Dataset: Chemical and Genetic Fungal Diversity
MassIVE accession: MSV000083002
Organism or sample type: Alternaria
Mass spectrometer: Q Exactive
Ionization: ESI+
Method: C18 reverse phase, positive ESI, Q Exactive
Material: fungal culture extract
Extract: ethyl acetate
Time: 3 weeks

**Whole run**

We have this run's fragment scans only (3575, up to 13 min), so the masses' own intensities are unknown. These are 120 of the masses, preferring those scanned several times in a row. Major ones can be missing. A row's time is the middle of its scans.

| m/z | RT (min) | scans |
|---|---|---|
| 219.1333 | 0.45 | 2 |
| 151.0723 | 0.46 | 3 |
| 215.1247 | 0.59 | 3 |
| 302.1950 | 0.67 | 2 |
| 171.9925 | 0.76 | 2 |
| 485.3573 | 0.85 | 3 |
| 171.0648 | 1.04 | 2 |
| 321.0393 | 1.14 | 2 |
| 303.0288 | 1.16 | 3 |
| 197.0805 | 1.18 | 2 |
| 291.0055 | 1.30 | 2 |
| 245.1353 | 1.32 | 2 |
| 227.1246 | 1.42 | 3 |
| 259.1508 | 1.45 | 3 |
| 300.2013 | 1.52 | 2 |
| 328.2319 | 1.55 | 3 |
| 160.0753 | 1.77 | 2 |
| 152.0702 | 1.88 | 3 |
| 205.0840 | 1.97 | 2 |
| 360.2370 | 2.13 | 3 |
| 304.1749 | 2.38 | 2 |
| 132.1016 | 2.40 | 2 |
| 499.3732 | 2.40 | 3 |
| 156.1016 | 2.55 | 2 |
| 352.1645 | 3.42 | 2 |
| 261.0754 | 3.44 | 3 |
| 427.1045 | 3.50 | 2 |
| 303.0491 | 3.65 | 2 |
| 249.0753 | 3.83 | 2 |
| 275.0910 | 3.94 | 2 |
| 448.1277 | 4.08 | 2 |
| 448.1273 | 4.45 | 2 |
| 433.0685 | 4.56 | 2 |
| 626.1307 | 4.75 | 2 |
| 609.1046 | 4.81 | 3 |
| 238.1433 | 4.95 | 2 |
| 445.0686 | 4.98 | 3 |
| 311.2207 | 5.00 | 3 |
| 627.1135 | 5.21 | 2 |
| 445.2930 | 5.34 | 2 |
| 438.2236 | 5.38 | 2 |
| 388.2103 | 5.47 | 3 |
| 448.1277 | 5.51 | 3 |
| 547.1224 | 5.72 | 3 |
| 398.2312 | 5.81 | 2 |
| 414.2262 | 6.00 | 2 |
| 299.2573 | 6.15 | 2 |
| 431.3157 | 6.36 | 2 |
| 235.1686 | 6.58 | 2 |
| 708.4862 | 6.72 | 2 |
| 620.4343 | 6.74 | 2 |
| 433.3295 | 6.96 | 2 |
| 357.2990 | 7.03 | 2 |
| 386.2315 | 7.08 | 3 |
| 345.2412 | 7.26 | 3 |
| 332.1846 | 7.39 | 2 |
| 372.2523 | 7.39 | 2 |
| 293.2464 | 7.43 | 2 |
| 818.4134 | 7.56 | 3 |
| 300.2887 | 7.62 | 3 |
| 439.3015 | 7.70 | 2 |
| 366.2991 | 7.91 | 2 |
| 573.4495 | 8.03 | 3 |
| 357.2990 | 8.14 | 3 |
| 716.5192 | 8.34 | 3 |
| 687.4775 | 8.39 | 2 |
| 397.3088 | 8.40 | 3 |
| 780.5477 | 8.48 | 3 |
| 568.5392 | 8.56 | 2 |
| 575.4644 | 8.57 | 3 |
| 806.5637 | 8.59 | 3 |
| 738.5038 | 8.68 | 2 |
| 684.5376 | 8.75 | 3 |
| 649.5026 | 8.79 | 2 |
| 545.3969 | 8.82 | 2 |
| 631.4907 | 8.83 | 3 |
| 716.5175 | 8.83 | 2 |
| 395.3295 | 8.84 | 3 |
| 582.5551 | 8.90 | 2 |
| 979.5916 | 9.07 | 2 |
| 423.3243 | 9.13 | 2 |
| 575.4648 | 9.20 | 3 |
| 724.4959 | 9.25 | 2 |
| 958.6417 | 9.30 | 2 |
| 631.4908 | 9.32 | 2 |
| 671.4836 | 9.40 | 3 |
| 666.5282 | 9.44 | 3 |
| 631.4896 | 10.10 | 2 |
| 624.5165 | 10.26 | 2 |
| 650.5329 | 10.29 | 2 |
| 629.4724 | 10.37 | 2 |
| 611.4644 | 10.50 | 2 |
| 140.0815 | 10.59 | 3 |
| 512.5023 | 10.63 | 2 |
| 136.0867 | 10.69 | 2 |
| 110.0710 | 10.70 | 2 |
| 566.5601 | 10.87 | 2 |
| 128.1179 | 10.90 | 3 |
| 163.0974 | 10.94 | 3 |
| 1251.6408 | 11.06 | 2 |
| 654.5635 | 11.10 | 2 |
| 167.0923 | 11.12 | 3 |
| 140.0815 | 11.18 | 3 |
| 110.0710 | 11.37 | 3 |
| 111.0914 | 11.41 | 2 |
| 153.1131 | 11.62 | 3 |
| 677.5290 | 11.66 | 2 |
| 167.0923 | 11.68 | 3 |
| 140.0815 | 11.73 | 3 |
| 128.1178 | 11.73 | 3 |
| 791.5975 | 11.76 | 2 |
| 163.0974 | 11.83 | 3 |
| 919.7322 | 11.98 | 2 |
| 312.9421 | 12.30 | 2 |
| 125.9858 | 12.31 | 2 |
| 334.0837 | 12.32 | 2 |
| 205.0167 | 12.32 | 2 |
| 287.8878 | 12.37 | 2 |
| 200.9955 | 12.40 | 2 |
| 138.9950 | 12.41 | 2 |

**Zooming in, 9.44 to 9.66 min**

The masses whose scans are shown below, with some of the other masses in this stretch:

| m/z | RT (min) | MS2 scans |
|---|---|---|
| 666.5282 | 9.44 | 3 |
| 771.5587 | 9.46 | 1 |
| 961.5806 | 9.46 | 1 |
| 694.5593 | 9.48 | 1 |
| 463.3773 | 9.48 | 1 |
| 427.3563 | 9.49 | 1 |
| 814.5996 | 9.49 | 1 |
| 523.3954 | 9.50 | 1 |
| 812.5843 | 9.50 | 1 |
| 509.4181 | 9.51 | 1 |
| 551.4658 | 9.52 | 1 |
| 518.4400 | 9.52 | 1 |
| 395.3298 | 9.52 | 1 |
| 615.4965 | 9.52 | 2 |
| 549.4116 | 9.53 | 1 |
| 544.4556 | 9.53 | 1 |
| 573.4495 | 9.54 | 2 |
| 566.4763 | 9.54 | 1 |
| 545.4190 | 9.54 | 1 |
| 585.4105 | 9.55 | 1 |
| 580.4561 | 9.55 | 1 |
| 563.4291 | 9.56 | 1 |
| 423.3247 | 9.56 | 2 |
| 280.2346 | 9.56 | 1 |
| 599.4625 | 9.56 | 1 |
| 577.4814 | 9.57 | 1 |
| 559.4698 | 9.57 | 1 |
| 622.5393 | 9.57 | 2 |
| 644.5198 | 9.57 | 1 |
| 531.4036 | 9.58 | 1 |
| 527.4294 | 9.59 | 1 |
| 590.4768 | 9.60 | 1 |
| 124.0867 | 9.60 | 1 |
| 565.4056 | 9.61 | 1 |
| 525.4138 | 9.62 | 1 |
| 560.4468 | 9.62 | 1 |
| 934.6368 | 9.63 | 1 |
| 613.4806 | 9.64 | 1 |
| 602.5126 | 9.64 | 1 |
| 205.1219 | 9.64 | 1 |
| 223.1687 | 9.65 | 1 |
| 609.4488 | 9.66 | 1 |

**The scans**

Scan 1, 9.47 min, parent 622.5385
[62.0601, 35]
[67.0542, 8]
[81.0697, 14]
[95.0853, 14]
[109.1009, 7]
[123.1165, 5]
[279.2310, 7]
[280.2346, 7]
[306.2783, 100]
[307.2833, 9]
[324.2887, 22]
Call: Composition C38H72NO5+; not identified further.
Peaks: m/z 324.2887 C20H38NO2+ | m/z 306.2783 C20H36NO+ | m/z 279.2310 C18H31O2+ | m/z 123.1165 C9H15+ | m/z 109.1009 C8H13+ | m/z 95.0853 C7H11+ | m/z 81.0697 C6H9+ | m/z 67.0542 C5H7+ | m/z 62.0601 C2H8NO+

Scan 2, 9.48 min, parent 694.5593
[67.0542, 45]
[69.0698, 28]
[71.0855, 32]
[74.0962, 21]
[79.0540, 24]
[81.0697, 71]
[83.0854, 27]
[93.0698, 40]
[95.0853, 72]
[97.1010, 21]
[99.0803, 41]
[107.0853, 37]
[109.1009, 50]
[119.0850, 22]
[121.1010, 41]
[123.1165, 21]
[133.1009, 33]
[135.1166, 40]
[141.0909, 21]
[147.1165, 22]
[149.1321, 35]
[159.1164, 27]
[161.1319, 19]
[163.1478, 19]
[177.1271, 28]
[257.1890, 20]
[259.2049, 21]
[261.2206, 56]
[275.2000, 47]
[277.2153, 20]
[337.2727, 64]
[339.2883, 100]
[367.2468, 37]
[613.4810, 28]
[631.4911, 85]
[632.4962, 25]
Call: Ion formula probably C41H76NO7+.
Peaks: m/z 631.4911 C39H67O6+ | m/z 613.4810 C39H65O5+ | m/z 367.2468 C21H35O5+ | m/z 339.2883 C21H39O3+ | m/z 337.2727 C21H37O3+ | m/z 277.2153 C18H29O2+ | m/z 275.2000 C18H27O2+ | m/z 261.2206 C18H29O+ | m/z 259.2049 C18H27O+ | m/z 257.1890 C18H25O+ | m/z 177.1271 C12H17O+ | m/z 163.1478 C12H19+ | m/z 161.1319 C12H17+ | m/z 159.1164 C12H15+ | m/z 149.1321 C11H17+ | m/z 147.1165 C11H15+ | m/z 141.0909 C8H13O2+ | m/z 135.1166 C10H15+ | m/z 133.1009 C10H13+ | m/z 123.1165 C9H15+ | m/z 119.0850 C9H11+ | m/z 109.1009 C8H13+ | m/z 107.0853 C8H11+ | m/z 99.0803 C6H11O+ | m/z 97.1010 C7H13+ | m/z 95.0853 C7H11+ | m/z 93.0698 C7H9+ | m/z 83.0854 C6H11+ | m/z 81.0697 C6H9+ | m/z 79.0540 C6H7+ | m/z 71.0855 C5H11+ | m/z 69.0698 C5H9+ | m/z 67.0542 C5H7+

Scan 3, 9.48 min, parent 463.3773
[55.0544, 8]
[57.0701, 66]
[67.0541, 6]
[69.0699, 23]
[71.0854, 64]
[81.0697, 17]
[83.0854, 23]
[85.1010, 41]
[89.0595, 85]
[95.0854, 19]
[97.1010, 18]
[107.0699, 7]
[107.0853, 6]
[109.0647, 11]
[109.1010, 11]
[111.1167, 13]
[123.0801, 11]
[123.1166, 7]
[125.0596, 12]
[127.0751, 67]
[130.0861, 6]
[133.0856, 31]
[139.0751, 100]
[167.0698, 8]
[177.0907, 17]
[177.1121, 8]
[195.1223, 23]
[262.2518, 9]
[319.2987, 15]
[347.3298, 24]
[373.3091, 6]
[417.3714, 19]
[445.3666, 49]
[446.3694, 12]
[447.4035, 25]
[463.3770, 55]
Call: A weak lead: MG 26:4, C29H50O4, [M+H]+.
Peaks: m/z 463.3770 C29H51O4+ (precursor) | m/z 445.3666 C29H49O3+ (H2O lost) | m/z 417.3714 C28H49O2+ (CH2O2 lost) | m/z 373.3091 C25H41O2+ (C4H10O2 lost) | m/z 347.3298 C24H43O+ | m/z 319.2987 C22H39O+ | m/z 177.0907 C11H13O2+ | m/z 167.0698 C9H11O3+ | m/z 139.0751 C8H11O2+ | m/z 127.0751 C7H11O2+ | m/z 125.0596 C7H9O2+ | m/z 123.1166 C9H15+ | m/z 123.0801 C8H11O+ | m/z 111.1167 C8H15+ | m/z 109.1010 C8H13+ | m/z 109.0647 C7H9O+ | m/z 107.0853 C8H11+ | m/z 107.0699 C4H11O3+ | m/z 97.1010 C7H13+ | m/z 95.0854 C7H11+ | m/z 85.1010 C6H13+ | m/z 83.0854 C6H11+ | m/z 81.0697 C6H9+ | m/z 71.0854 C5H11+ | m/z 69.0699 C5H9+ | m/z 67.0541 C5H7+ | m/z 57.0701 C4H9+ | m/z 55.0544 C4H7+

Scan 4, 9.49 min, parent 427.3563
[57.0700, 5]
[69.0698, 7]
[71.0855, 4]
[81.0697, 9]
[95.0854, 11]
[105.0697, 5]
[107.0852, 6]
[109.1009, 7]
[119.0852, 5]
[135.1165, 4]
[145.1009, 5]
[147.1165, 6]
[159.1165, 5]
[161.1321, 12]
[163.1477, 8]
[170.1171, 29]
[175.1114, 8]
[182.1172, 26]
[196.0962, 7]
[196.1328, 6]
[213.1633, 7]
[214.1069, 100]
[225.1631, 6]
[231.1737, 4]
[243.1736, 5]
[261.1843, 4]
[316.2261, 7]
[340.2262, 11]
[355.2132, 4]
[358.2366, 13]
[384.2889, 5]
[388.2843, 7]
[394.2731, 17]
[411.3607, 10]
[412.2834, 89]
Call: Composition C29H47O2+; not identified further. This scan alone may not settle the call. Much of the strong signal is not assigned to this ion.

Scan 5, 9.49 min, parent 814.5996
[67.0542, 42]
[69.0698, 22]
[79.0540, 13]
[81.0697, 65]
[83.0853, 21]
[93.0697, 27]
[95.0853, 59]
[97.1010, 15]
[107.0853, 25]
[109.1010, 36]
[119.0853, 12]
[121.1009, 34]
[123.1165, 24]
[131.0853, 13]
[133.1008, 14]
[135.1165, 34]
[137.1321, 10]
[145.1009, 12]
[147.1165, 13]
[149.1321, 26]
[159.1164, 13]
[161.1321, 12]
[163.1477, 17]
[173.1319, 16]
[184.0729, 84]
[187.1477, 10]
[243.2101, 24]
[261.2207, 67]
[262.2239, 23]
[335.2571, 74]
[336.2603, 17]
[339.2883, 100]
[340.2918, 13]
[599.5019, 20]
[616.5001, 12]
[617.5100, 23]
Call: Small ions: 173.1319 C13H17+, 163.1477 C12H19+, 161.1321 C12H17+, 159.1164 C12H15+, 149.1321 C11H17+, 147.1165 C11H15+, 145.1009 C11H13+, 137.1321 C10H17+, 135.1165 C10H15+, 133.1008 C10H13+, 131.0853 C10H11+, 123.1165 C9H15+, 119.0853 C9H11+, 109.1010 C8H13+, 107.0853 C8H11+, 97.1010 C7H13+, 95.0853 C7H11+, 93.0697 C7H9+, 83.0853 C6H11+, 81.0697 C6H9+, 79.0540 C6H7+, 69.0698 C5H9+, 67.0542 C5H7+. No formula scored well. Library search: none.

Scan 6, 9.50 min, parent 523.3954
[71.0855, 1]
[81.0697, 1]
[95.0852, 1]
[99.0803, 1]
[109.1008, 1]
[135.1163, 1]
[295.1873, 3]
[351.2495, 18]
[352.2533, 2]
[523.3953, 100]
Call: Small ions: 95.0852 C7H11+, 81.0697 C6H9+, 71.0855 C5H11+. Candidate ion formulas, none certain: C29H56NaO6+, score 0.25. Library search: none.

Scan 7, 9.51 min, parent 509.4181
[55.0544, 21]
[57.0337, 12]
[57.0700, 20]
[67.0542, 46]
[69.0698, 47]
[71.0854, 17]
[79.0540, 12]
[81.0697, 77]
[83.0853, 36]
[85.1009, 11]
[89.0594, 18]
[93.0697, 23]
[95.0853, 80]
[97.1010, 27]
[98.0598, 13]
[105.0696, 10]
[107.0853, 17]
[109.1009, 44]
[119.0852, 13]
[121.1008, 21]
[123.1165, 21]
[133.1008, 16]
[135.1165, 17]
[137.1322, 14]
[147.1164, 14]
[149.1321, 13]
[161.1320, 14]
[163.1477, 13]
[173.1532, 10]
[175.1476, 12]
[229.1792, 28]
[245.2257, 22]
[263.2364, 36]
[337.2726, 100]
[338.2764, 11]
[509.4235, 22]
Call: Composition C31H57O5+; not identified further. Class: Glycerolipids.
Peaks: m/z 509.4235 C31H57O5+ (precursor) | m/z 337.2726 C21H37O3+ | m/z 263.2364 C18H31O+ | m/z 245.2257 C18H29+ | m/z 229.1792 C13H25O3+ | m/z 175.1476 C13H19+ | m/z 173.1532 C10H21O2+ | m/z 163.1477 C12H19+ | m/z 161.1320 C12H17+ | m/z 149.1321 C11H17+ | m/z 147.1164 C11H15+ | m/z 137.1322 C10H17+ | m/z 135.1165 C10H15+ | m/z 133.1008 C10H13+ | m/z 123.1165 C9H15+ | m/z 119.0852 C9H11+ | m/z 109.1009 C8H13+ | m/z 107.0853 C8H11+ | m/z 105.0696 C8H9+ | m/z 97.1010 C7H13+ | m/z 95.0853 C7H11+ | m/z 93.0697 C7H9+ | m/z 85.1009 C6H13+ | m/z 83.0853 C6H11+ | m/z 81.0697 C6H9+ | m/z 79.0540 C6H7+ | m/z 71.0854 C5H11+ | m/z 69.0698 C5H9+ | m/z 67.0542 C5H7+ | m/z 57.0700 C4H9+ | m/z 57.0337 C3H5O+ | m/z 55.0544 C4H7+

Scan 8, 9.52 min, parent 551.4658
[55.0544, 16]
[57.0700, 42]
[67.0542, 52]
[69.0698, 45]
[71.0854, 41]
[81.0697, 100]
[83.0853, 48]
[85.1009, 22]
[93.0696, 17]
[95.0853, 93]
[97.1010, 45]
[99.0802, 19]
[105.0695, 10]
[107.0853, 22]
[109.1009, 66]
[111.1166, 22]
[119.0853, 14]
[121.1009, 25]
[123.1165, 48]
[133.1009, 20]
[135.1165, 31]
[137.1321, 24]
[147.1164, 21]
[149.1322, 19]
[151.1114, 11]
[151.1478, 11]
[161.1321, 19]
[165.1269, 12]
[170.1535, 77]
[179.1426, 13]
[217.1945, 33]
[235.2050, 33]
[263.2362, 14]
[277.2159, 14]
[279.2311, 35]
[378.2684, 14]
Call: Ion formula probably C34H63O5+.
Peaks: m/z 279.2311 C18H31O2+ | m/z 277.2159 C18H29O2+ | m/z 263.2362 C18H31O+ | m/z 235.2050 C16H27O+ | m/z 217.1945 C16H25+ | m/z 179.1426 C12H19O+ | m/z 165.1269 C11H17O+ | m/z 161.1321 C12H17+ | m/z 151.1478 C11H19+ | m/z 151.1114 C10H15O+ | m/z 149.1322 C11H17+ | m/z 147.1164 C11H15+ | m/z 137.1321 C10H17+ | m/z 135.1165 C10H15+ | m/z 133.1009 C10H13+ | m/z 123.1165 C9H15+ | m/z 119.0853 C9H11+ | m/z 111.1166 C8H15+ | m/z 109.1009 C8H13+ | m/z 107.0853 C8H11+ | m/z 105.0695 C8H9+ | m/z 99.0802 C6H11O+ | m/z 97.1010 C7H13+ | m/z 95.0853 C7H11+ | m/z 93.0696 C7H9+ | m/z 85.1009 C6H13+ | m/z 83.0853 C6H11+ | m/z 81.0697 C6H9+ | m/z 71.0854 C5H11+ | m/z 69.0698 C5H9+ | m/z 67.0542 C5H7+ | m/z 57.0700 C4H9+ | m/z 55.0544 C4H7+

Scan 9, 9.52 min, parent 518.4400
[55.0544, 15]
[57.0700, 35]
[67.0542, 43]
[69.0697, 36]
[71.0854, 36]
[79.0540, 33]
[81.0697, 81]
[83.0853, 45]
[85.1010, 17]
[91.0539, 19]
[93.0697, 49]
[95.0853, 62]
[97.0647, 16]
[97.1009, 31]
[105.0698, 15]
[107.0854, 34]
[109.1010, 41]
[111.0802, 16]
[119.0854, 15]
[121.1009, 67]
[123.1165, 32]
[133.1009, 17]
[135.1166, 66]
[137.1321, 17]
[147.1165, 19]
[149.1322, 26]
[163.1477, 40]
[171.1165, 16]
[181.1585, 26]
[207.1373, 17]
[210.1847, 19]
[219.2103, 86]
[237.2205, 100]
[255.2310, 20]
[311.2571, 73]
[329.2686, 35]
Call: Candidate ion formulas, none certain: C29H60NO6+, score 0.86. The first would be C29H56O6 as [M+NH4]+. Assuming C29H60NO6+: assigned product ions: 329.2686 C19H37O4+, 255.2310 C16H31O2+, 237.2205 C16H29O+, 219.2103 C16H27+, 210.1847 C13H24NO+, 207.1373 C13H19O2+, 181.1585 C12H21O+, 171.1165 C13H15+, 163.1477 C12H19+, 149.1322 C11H17+, 147.1165 C11H15+, 137.1321 C10H17+, 135.1166 C10H15+, 133.1009 C10H13+, 123.1165 C9H15+, 119.0854 C9H11+, 111.0802 C7H11O+, 109.1010 C8H13+, 107.0854 C8H11+, 105.0698 C8H9+, 97.1009 C7H13+, 97.0647 C6H9O+, 95.0853 C7H11+, 93.0697 C7H9+, 91.0539 C7H7+, 85.1010 C6H13+, 83.0853 C6H11+, 81.0697 C6H9+, 79.0540 C6H7+, 71.0854 C5H11+, 69.0697 C5H9+, 67.0542 C5H7+, 57.0700 C4H9+, 55.0544 C4H7+. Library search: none.

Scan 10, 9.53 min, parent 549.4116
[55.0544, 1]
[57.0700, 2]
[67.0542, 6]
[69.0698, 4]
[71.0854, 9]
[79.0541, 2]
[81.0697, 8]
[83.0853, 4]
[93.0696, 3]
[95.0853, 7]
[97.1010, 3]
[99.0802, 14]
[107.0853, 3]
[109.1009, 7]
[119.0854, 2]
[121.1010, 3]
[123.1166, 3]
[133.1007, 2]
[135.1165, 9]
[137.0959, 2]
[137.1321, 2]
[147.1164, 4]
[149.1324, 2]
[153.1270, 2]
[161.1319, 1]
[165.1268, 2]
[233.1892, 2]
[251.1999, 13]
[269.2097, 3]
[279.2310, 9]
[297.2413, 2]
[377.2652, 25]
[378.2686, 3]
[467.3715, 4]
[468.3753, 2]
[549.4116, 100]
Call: Ion formula probably C33H57O6+. Another ion of the same compound would help confirm this.
Peaks: m/z 549.4116 C33H57O6+ (precursor) | m/z 467.3715 C28H51O5+ (C5H6O lost) | m/z 297.2413 C18H33O3+ | m/z 279.2310 C18H31O2+ | m/z 269.2097 C16H29O3+ | m/z 251.1999 C16H27O2+ | m/z 233.1892 C16H25O+ | m/z 165.1268 C11H17O+ | m/z 161.1319 C12H17+ | m/z 153.1270 C10H17O+ | m/z 149.1324 C11H17+ | m/z 147.1164 C11H15+ | m/z 137.1321 C10H17+ | m/z 137.0959 C9H13O+ | m/z 135.1165 C10H15+ | m/z 133.1007 C10H13+ | m/z 123.1166 C9H15+ | m/z 119.0854 C9H11+ | m/z 109.1009 C8H13+ | m/z 107.0853 C8H11+ | m/z 99.0802 C6H11O+ | m/z 97.1010 C7H13+ | m/z 95.0853 C7H11+ | m/z 93.0696 C7H9+ | m/z 83.0853 C6H11+ | m/z 81.0697 C6H9+ | m/z 79.0541 C6H7+ | m/z 71.0854 C5H11+ | m/z 69.0698 C5H9+ | m/z 67.0542 C5H7+ | m/z 57.0700 C4H9+ | m/z 55.0544 C4H7+

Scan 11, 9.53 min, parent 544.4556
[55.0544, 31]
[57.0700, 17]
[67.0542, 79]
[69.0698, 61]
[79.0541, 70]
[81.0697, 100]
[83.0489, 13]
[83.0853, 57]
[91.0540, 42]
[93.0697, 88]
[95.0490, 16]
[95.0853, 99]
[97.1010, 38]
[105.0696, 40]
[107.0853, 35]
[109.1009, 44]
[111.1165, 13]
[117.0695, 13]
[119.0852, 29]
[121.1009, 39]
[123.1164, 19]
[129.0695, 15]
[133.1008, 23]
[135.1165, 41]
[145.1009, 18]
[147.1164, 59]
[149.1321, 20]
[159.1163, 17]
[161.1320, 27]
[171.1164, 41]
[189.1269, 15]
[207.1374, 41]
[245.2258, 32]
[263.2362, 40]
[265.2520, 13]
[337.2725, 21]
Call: Ion formula probably C31H62NO6+. Another ion of the same compound would help confirm this.
Peaks: m/z 265.2520 C18H33O+ | m/z 263.2362 C18H31O+ | m/z 245.2258 C18H29+ | m/z 207.1374 C13H19O2+ | m/z 189.1269 C13H17O+ | m/z 171.1164 C13H15+ | m/z 161.1320 C12H17+ | m/z 159.1163 C12H15+ | m/z 149.1321 C11H17+ | m/z 147.1164 C11H15+ | m/z 145.1009 C11H13+ | m/z 135.1165 C10H15+ | m/z 133.1008 C10H13+ | m/z 129.0695 C10H9+ | m/z 123.1164 C9H15+ | m/z 119.0852 C9H11+ | m/z 117.0695 C9H9+ | m/z 111.1165 C8H15+ | m/z 109.1009 C8H13+ | m/z 107.0853 C8H11+ | m/z 105.0696 C8H9+ | m/z 97.1010 C7H13+ | m/z 95.0853 C7H11+ | m/z 95.0490 C6H7O+ | m/z 93.0697 C7H9+ | m/z 91.0540 C7H7+ | m/z 83.0853 C6H11+ | m/z 83.0489 C5H7O+ | m/z 81.0697 C6H9+ | m/z 79.0541 C6H7+ | m/z 69.0698 C5H9+ | m/z 67.0542 C5H7+ | m/z 57.0700 C4H9+ | m/z 55.0544 C4H7+

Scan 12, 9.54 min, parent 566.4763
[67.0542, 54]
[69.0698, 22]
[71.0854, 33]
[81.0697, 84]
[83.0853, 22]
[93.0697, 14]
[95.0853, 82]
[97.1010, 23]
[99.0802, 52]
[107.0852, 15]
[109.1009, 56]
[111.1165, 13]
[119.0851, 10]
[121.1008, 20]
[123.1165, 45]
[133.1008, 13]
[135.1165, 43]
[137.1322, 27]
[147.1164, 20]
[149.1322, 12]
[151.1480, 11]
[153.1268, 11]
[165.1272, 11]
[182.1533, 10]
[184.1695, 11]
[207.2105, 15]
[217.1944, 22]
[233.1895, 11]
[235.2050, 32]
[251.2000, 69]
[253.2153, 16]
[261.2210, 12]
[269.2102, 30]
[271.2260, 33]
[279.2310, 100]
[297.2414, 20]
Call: Ion formula probably C34H64NO5+.
Peaks: m/z 297.2414 C18H33O3+ | m/z 279.2310 C18H31O2+ | m/z 271.2260 C16H31O3+ | m/z 269.2102 C16H29O3+ | m/z 261.2210 C18H29O+ | m/z 253.2153 C16H29O2+ | m/z 251.2000 C16H27O2+ | m/z 235.2050 C16H27O+ | m/z 233.1895 C16H25O+ | m/z 217.1944 C16H25+ | m/z 207.2105 C15H27+ | m/z 184.1695 C11H22NO+ | m/z 182.1533 C11H20NO+ | m/z 165.1272 C11H17O+ | m/z 153.1268 C10H17O+ | m/z 151.1480 C11H19+ | m/z 149.1322 C11H17+ | m/z 147.1164 C11H15+ | m/z 137.1322 C10H17+ | m/z 135.1165 C10H15+ | m/z 133.1008 C10H13+ | m/z 123.1165 C9H15+ | m/z 119.0851 C9H11+ | m/z 111.1165 C8H15+ | m/z 109.1009 C8H13+ | m/z 107.0852 C8H11+ | m/z 99.0802 C6H11O+ | m/z 97.1010 C7H13+ | m/z 95.0853 C7H11+ | m/z 93.0697 C7H9+ | m/z 83.0853 C6H11+ | m/z 81.0697 C6H9+ | m/z 71.0854 C5H11+ | m/z 69.0698 C5H9+ | m/z 67.0542 C5H7+

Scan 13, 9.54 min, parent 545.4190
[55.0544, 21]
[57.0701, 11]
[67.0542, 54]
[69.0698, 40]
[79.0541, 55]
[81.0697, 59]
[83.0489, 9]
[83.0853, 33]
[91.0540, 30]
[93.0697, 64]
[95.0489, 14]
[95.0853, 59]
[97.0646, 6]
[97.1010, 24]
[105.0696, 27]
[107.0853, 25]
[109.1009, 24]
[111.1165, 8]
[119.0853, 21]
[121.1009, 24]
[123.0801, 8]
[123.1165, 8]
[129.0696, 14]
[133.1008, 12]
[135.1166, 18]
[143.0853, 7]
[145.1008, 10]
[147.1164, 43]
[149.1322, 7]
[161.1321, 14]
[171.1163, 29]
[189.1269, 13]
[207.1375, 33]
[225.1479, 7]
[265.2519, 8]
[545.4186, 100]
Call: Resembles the [M+H]+ spectrum of DG 36:6 (m/z 613.4827); the precursor differs by -C5H8. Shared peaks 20, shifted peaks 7. Formula C34H56O5, [M+H]+. The formula is firmer than the structure.
Peaks: m/z 545.4186 C34H57O5+ (precursor) | m/z 171.1163 C13H15+ | m/z 161.1321 C12H17+ | m/z 149.1322 C11H17+ | m/z 147.1164 C11H15+ | m/z 145.1008 C11H13+ | m/z 143.0853 C11H11+ | m/z 135.1166 C10H15+ | m/z 133.1008 C10H13+ | m/z 129.0696 C10H9+ | m/z 123.1165 C9H15+ | m/z 119.0853 C9H11+ | m/z 109.1009 C8H13+ | m/z 107.0853 C8H11+ | m/z 105.0696 C8H9+ | m/z 97.1010 C7H13+ | m/z 95.0853 C7H11+ | m/z 93.0697 C7H9+ | m/z 91.0540 C7H7+ | m/z 83.0853 C6H11+ | m/z 81.0697 C6H9+ | m/z 79.0541 C6H7+ | m/z 69.0698 C5H9+ | m/z 67.0542 C5H7+ | m/z 57.0701 C4H9+ | m/z 55.0544 C4H7+

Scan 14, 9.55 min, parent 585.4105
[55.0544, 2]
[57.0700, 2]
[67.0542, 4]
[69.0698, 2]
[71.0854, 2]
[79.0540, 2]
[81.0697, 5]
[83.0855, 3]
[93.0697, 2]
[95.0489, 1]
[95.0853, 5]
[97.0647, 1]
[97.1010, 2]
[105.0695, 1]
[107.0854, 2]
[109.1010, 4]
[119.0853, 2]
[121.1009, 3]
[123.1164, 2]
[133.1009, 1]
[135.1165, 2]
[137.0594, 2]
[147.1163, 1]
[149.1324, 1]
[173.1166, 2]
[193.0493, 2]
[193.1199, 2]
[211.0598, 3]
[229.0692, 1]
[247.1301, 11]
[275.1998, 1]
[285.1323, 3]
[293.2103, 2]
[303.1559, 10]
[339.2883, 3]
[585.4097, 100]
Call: Likely formula C34H58O6 ([M+Na]+, ion C34H58NaO6+). Another ion of the same compound would help confirm this.
Peaks: m/z 585.4097 C34H58NaO6+ (precursor) | m/z 339.2883 C21H39O3+ | m/z 303.1559 C16H24NaO4+ | m/z 293.2103 C18H29O3+ | m/z 285.1323 C14H21O6+ | m/z 275.1998 C18H27O2+ | m/z 247.1301 C13H20NaO3+ | m/z 229.0692 C10H13O6+ | m/z 211.0598 C10H11O5+ | m/z 193.1199 C10H18NaO2+ | m/z 193.0493 C10H9O4+ | m/z 173.1166 C9H17O3+ | m/z 149.1324 C11H17+ | m/z 147.1163 C11H15+ | m/z 137.0594 C8H9O2+ | m/z 135.1165 C10H15+ | m/z 133.1009 C10H13+ | m/z 123.1164 C9H15+ | m/z 119.0853 C9H11+ | m/z 109.1010 C8H13+ | m/z 107.0854 C8H11+ | m/z 105.0695 C8H9+ | m/z 97.1010 C7H13+ | m/z 97.0647 C6H9O+ | m/z 95.0853 C7H11+ | m/z 95.0489 C6H7O+ | m/z 93.0697 C7H9+ | m/z 83.0855 C6H11+ | m/z 81.0697 C6H9+ | m/z 79.0540 C6H7+ | m/z 71.0854 C5H11+ | m/z 69.0698 C5H9+ | m/z 67.0542 C5H7+ | m/z 57.0700 C4H9+ | m/z 55.0544 C4H7+

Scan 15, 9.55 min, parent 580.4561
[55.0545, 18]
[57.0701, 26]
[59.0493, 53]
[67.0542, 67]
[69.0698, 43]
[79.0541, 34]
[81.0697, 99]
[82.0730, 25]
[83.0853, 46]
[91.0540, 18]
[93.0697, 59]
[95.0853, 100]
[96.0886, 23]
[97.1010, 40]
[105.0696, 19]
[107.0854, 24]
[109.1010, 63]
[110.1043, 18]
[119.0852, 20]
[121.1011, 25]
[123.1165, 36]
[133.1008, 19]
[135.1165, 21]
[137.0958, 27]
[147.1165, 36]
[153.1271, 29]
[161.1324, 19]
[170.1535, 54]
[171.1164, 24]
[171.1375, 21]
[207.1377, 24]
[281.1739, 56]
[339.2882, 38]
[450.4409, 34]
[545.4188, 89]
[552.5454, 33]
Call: Elutes with scan 14, and the two masses fit one molecule, C34H58O6, as [M+Na]+ there and [M+NH4]+ here. So this ion is probably C34H62NO6+.
Peaks: m/z 545.4188 C34H57O5+ (H2O + NH3 lost) | m/z 339.2882 C21H39O3+ | m/z 281.1739 C16H25O4+ | m/z 207.1377 C13H19O2+ | m/z 171.1375 C10H19O2+ | m/z 171.1164 C13H15+ | m/z 170.1535 C10H20NO+ | m/z 161.1324 C12H17+ | m/z 153.1271 C10H17O+ | m/z 147.1165 C11H15+ | m/z 137.0958 C9H13O+ | m/z 135.1165 C10H15+ | m/z 133.1008 C10H13+ | m/z 123.1165 C9H15+ | m/z 119.0852 C9H11+ | m/z 109.1010 C8H13+ | m/z 107.0854 C8H11+ | m/z 105.0696 C8H9+ | m/z 97.1010 C7H13+ | m/z 95.0853 C7H11+ | m/z 93.0697 C7H9+ | m/z 91.0540 C7H7+ | m/z 83.0853 C6H11+ | m/z 81.0697 C6H9+ | m/z 79.0541 C6H7+ | m/z 69.0698 C5H9+ | m/z 67.0542 C5H7+ | m/z 59.0493 C3H7O+ | m/z 57.0701 C4H9+ | m/z 55.0545 C4H7+

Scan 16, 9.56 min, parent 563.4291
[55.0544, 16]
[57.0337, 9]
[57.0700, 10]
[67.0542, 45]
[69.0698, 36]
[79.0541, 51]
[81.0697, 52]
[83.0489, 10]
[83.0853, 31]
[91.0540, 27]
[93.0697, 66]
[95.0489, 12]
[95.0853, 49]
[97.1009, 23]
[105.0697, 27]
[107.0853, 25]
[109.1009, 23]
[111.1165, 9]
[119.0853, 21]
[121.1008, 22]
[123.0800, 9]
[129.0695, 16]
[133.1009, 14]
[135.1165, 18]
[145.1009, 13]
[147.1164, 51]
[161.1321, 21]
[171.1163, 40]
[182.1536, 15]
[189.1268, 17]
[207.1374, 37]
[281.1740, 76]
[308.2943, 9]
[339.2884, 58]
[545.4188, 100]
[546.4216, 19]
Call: Elutes with scan 14, and the two masses fit one molecule, C34H58O6, as [M+Na]+ there and [M+H]+ here. That would make the ion C34H59O6+.
Peaks: m/z 545.4188 C34H57O5+ (H2O lost) | m/z 339.2884 C21H39O3+ | m/z 281.1740 C16H25O4+ | m/z 207.1374 C13H19O2+ | m/z 189.1268 C13H17O+ | m/z 171.1163 C13H15+ | m/z 161.1321 C12H17+ | m/z 147.1164 C11H15+ | m/z 145.1009 C11H13+ | m/z 135.1165 C10H15+ | m/z 133.1009 C10H13+ | m/z 129.0695 C10H9+ | m/z 123.0800 C8H11O+ | m/z 119.0853 C9H11+ | m/z 111.1165 C8H15+ | m/z 109.1009 C8H13+ | m/z 107.0853 C8H11+ | m/z 105.0697 C8H9+ | m/z 97.1009 C7H13+ | m/z 95.0853 C7H11+ | m/z 95.0489 C6H7O+ | m/z 93.0697 C7H9+ | m/z 91.0540 C7H7+ | m/z 83.0853 C6H11+ | m/z 83.0489 C5H7O+ | m/z 81.0697 C6H9+ | m/z 79.0541 C6H7+ | m/z 69.0698 C5H9+ | m/z 67.0542 C5H7+ | m/z 57.0700 C4H9+ | m/z 57.0337 C3H5O+ | m/z 55.0544 C4H7+

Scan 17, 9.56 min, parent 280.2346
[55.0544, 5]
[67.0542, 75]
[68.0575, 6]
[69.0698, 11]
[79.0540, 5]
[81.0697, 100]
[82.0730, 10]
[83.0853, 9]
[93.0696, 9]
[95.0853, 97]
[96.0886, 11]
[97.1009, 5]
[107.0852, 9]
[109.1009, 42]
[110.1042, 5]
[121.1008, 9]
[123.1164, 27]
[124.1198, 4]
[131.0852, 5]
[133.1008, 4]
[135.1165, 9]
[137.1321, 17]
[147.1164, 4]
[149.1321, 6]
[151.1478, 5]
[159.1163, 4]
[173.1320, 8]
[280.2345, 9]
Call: Composition C18H31O2+; not identified further. What was isolated is the M+1 isotope of that ion.

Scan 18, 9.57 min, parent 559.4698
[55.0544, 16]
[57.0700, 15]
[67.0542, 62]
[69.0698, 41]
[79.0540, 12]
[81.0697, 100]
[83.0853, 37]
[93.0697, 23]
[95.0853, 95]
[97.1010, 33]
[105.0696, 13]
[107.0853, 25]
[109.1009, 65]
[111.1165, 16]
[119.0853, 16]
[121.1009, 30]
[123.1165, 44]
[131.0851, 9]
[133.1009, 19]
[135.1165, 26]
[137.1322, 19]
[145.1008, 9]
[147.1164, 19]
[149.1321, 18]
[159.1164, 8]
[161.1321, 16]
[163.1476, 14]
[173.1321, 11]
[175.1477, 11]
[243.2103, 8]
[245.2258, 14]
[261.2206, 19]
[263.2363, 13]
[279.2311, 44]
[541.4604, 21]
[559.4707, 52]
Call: Ion formula probably C36H63O4+.
Peaks: m/z 559.4707 C36H63O4+ (precursor) | m/z 541.4604 C36H61O3+ (H2O lost) | m/z 279.2311 C18H31O2+ | m/z 263.2363 C18H31O+ | m/z 261.2206 C18H29O+ | m/z 245.2258 C18H29+ | m/z 243.2103 C18H27+ | m/z 175.1477 C13H19+ | m/z 173.1321 C13H17+ | m/z 163.1476 C12H19+ | m/z 161.1321 C12H17+ | m/z 159.1164 C12H15+ | m/z 149.1321 C11H17+ | m/z 147.1164 C11H15+ | m/z 145.1008 C11H13+ | m/z 137.1322 C10H17+ | m/z 135.1165 C10H15+ | m/z 133.1009 C10H13+ | m/z 131.0851 C10H11+ | m/z 123.1165 C9H15+ | m/z 119.0853 C9H11+ | m/z 111.1165 C8H15+ | m/z 109.1009 C8H13+ | m/z 107.0853 C8H11+ | m/z 105.0696 C8H9+ | m/z 97.1010 C7H13+ | m/z 95.0853 C7H11+ | m/z 93.0697 C7H9+ | m/z 83.0853 C6H11+ | m/z 81.0697 C6H9+ | m/z 79.0540 C6H7+ | m/z 69.0698 C5H9+ | m/z 67.0542 C5H7+ | m/z 57.0700 C4H9+ | m/z 55.0544 C4H7+

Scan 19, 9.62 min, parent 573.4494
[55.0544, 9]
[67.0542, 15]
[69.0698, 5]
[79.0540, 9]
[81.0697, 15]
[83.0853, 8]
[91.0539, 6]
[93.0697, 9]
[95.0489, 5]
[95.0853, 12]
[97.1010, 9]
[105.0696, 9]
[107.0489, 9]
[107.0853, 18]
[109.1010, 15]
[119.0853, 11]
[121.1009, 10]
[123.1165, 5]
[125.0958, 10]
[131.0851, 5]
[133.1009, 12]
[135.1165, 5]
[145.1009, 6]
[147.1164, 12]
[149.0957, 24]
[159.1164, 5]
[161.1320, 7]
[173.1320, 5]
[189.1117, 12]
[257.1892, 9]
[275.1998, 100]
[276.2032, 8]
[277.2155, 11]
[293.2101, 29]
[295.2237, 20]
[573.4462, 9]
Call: Ion formula probably C36H61O5+. Another ion of the same compound would help confirm this.
Peaks: m/z 573.4462 C36H61O5+ (precursor) | m/z 293.2101 C18H29O3+ | m/z 277.2155 C18H29O2+ | m/z 275.1998 C18H27O2+ | m/z 257.1892 C18H25O+ | m/z 189.1117 C9H17O4+ | m/z 173.1320 C13H17+ | m/z 161.1320 C12H17+ | m/z 159.1164 C12H15+ | m/z 149.0957 C10H13O+ | m/z 147.1164 C11H15+ | m/z 145.1009 C11H13+ | m/z 135.1165 C10H15+ | m/z 133.1009 C10H13+ | m/z 131.0851 C10H11+ | m/z 125.0958 C8H13O+ | m/z 123.1165 C9H15+ | m/z 119.0853 C9H11+ | m/z 109.1010 C8H13+ | m/z 107.0853 C8H11+ | m/z 107.0489 C7H7O+ | m/z 105.0696 C8H9+ | m/z 97.1010 C7H13+ | m/z 95.0853 C7H11+ | m/z 95.0489 C6H7O+ | m/z 93.0697 C7H9+ | m/z 91.0539 C7H7+ | m/z 83.0853 C6H11+ | m/z 81.0697 C6H9+ | m/z 79.0540 C6H7+ | m/z 69.0698 C5H9+ | m/z 67.0542 C5H7+ | m/z 55.0544 C4H7+

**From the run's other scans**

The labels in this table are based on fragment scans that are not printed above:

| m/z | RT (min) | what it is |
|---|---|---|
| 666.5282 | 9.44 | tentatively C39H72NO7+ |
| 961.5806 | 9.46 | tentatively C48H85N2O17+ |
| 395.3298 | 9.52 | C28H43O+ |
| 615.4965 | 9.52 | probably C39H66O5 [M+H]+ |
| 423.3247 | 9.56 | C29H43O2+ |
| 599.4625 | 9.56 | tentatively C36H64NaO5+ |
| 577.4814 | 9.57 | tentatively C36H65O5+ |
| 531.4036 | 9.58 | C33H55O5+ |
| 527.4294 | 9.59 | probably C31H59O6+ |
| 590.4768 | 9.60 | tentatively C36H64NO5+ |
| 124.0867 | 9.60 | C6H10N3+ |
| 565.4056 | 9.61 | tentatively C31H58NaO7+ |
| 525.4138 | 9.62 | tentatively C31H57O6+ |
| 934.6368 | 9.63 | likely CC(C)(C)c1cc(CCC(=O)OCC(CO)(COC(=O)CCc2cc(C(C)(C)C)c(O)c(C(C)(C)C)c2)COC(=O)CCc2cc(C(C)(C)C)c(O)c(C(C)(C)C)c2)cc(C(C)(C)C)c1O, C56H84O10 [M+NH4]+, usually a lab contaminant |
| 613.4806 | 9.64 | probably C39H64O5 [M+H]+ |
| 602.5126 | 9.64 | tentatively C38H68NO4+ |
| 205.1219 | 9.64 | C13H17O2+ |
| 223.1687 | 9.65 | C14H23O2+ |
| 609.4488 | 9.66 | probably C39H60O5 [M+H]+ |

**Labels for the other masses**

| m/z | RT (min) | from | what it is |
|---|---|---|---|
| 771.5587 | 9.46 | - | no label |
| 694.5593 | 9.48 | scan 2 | tentatively C41H76NO7+ |
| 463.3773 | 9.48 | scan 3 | tentatively MG 26:4, C29H50O4 [M+H]+ |
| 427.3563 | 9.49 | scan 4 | probably C29H47O2+ (the spectrum may be mixed) |
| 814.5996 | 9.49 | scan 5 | no label |
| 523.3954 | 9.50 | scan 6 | no label |
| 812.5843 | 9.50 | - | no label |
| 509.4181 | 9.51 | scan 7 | C31H57O5+ |
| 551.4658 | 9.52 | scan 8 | tentatively C34H63O5+ |
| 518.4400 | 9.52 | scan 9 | no label |
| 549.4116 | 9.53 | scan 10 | tentatively C33H57O6+ |
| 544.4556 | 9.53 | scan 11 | tentatively C31H62NO6+ |
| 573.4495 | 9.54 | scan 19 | tentatively C36H61O5+ |
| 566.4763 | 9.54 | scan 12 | tentatively C34H64NO5+ |
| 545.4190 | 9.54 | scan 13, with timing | probably [M+H-H2O]+ of the molecule that gives 585.4105 (C34H58O6) |
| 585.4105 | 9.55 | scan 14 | probably C34H58O6 [M+Na]+ |
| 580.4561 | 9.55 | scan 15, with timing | probably [M+NH4]+ of the molecule that gives 585.4105 (C34H58O6) |
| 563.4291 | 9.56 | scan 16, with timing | probably [M+H]+ of the molecule that gives 585.4105 (C34H58O6) |
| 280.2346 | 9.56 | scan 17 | perhaps an isotope peak of C18H31O2+ |
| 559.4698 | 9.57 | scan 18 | tentatively C36H63O4+ |
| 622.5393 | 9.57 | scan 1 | C38H72NO5+ |
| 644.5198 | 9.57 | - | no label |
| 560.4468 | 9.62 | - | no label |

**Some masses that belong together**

- At 9.55 min, 4 masses probably come from one molecule, C34H58O6: 585.4105 [M+Na]+, 563.4291 [M+H]+, 580.4561 [M+NH4]+ and 545.4190 [M+H-H2O]+.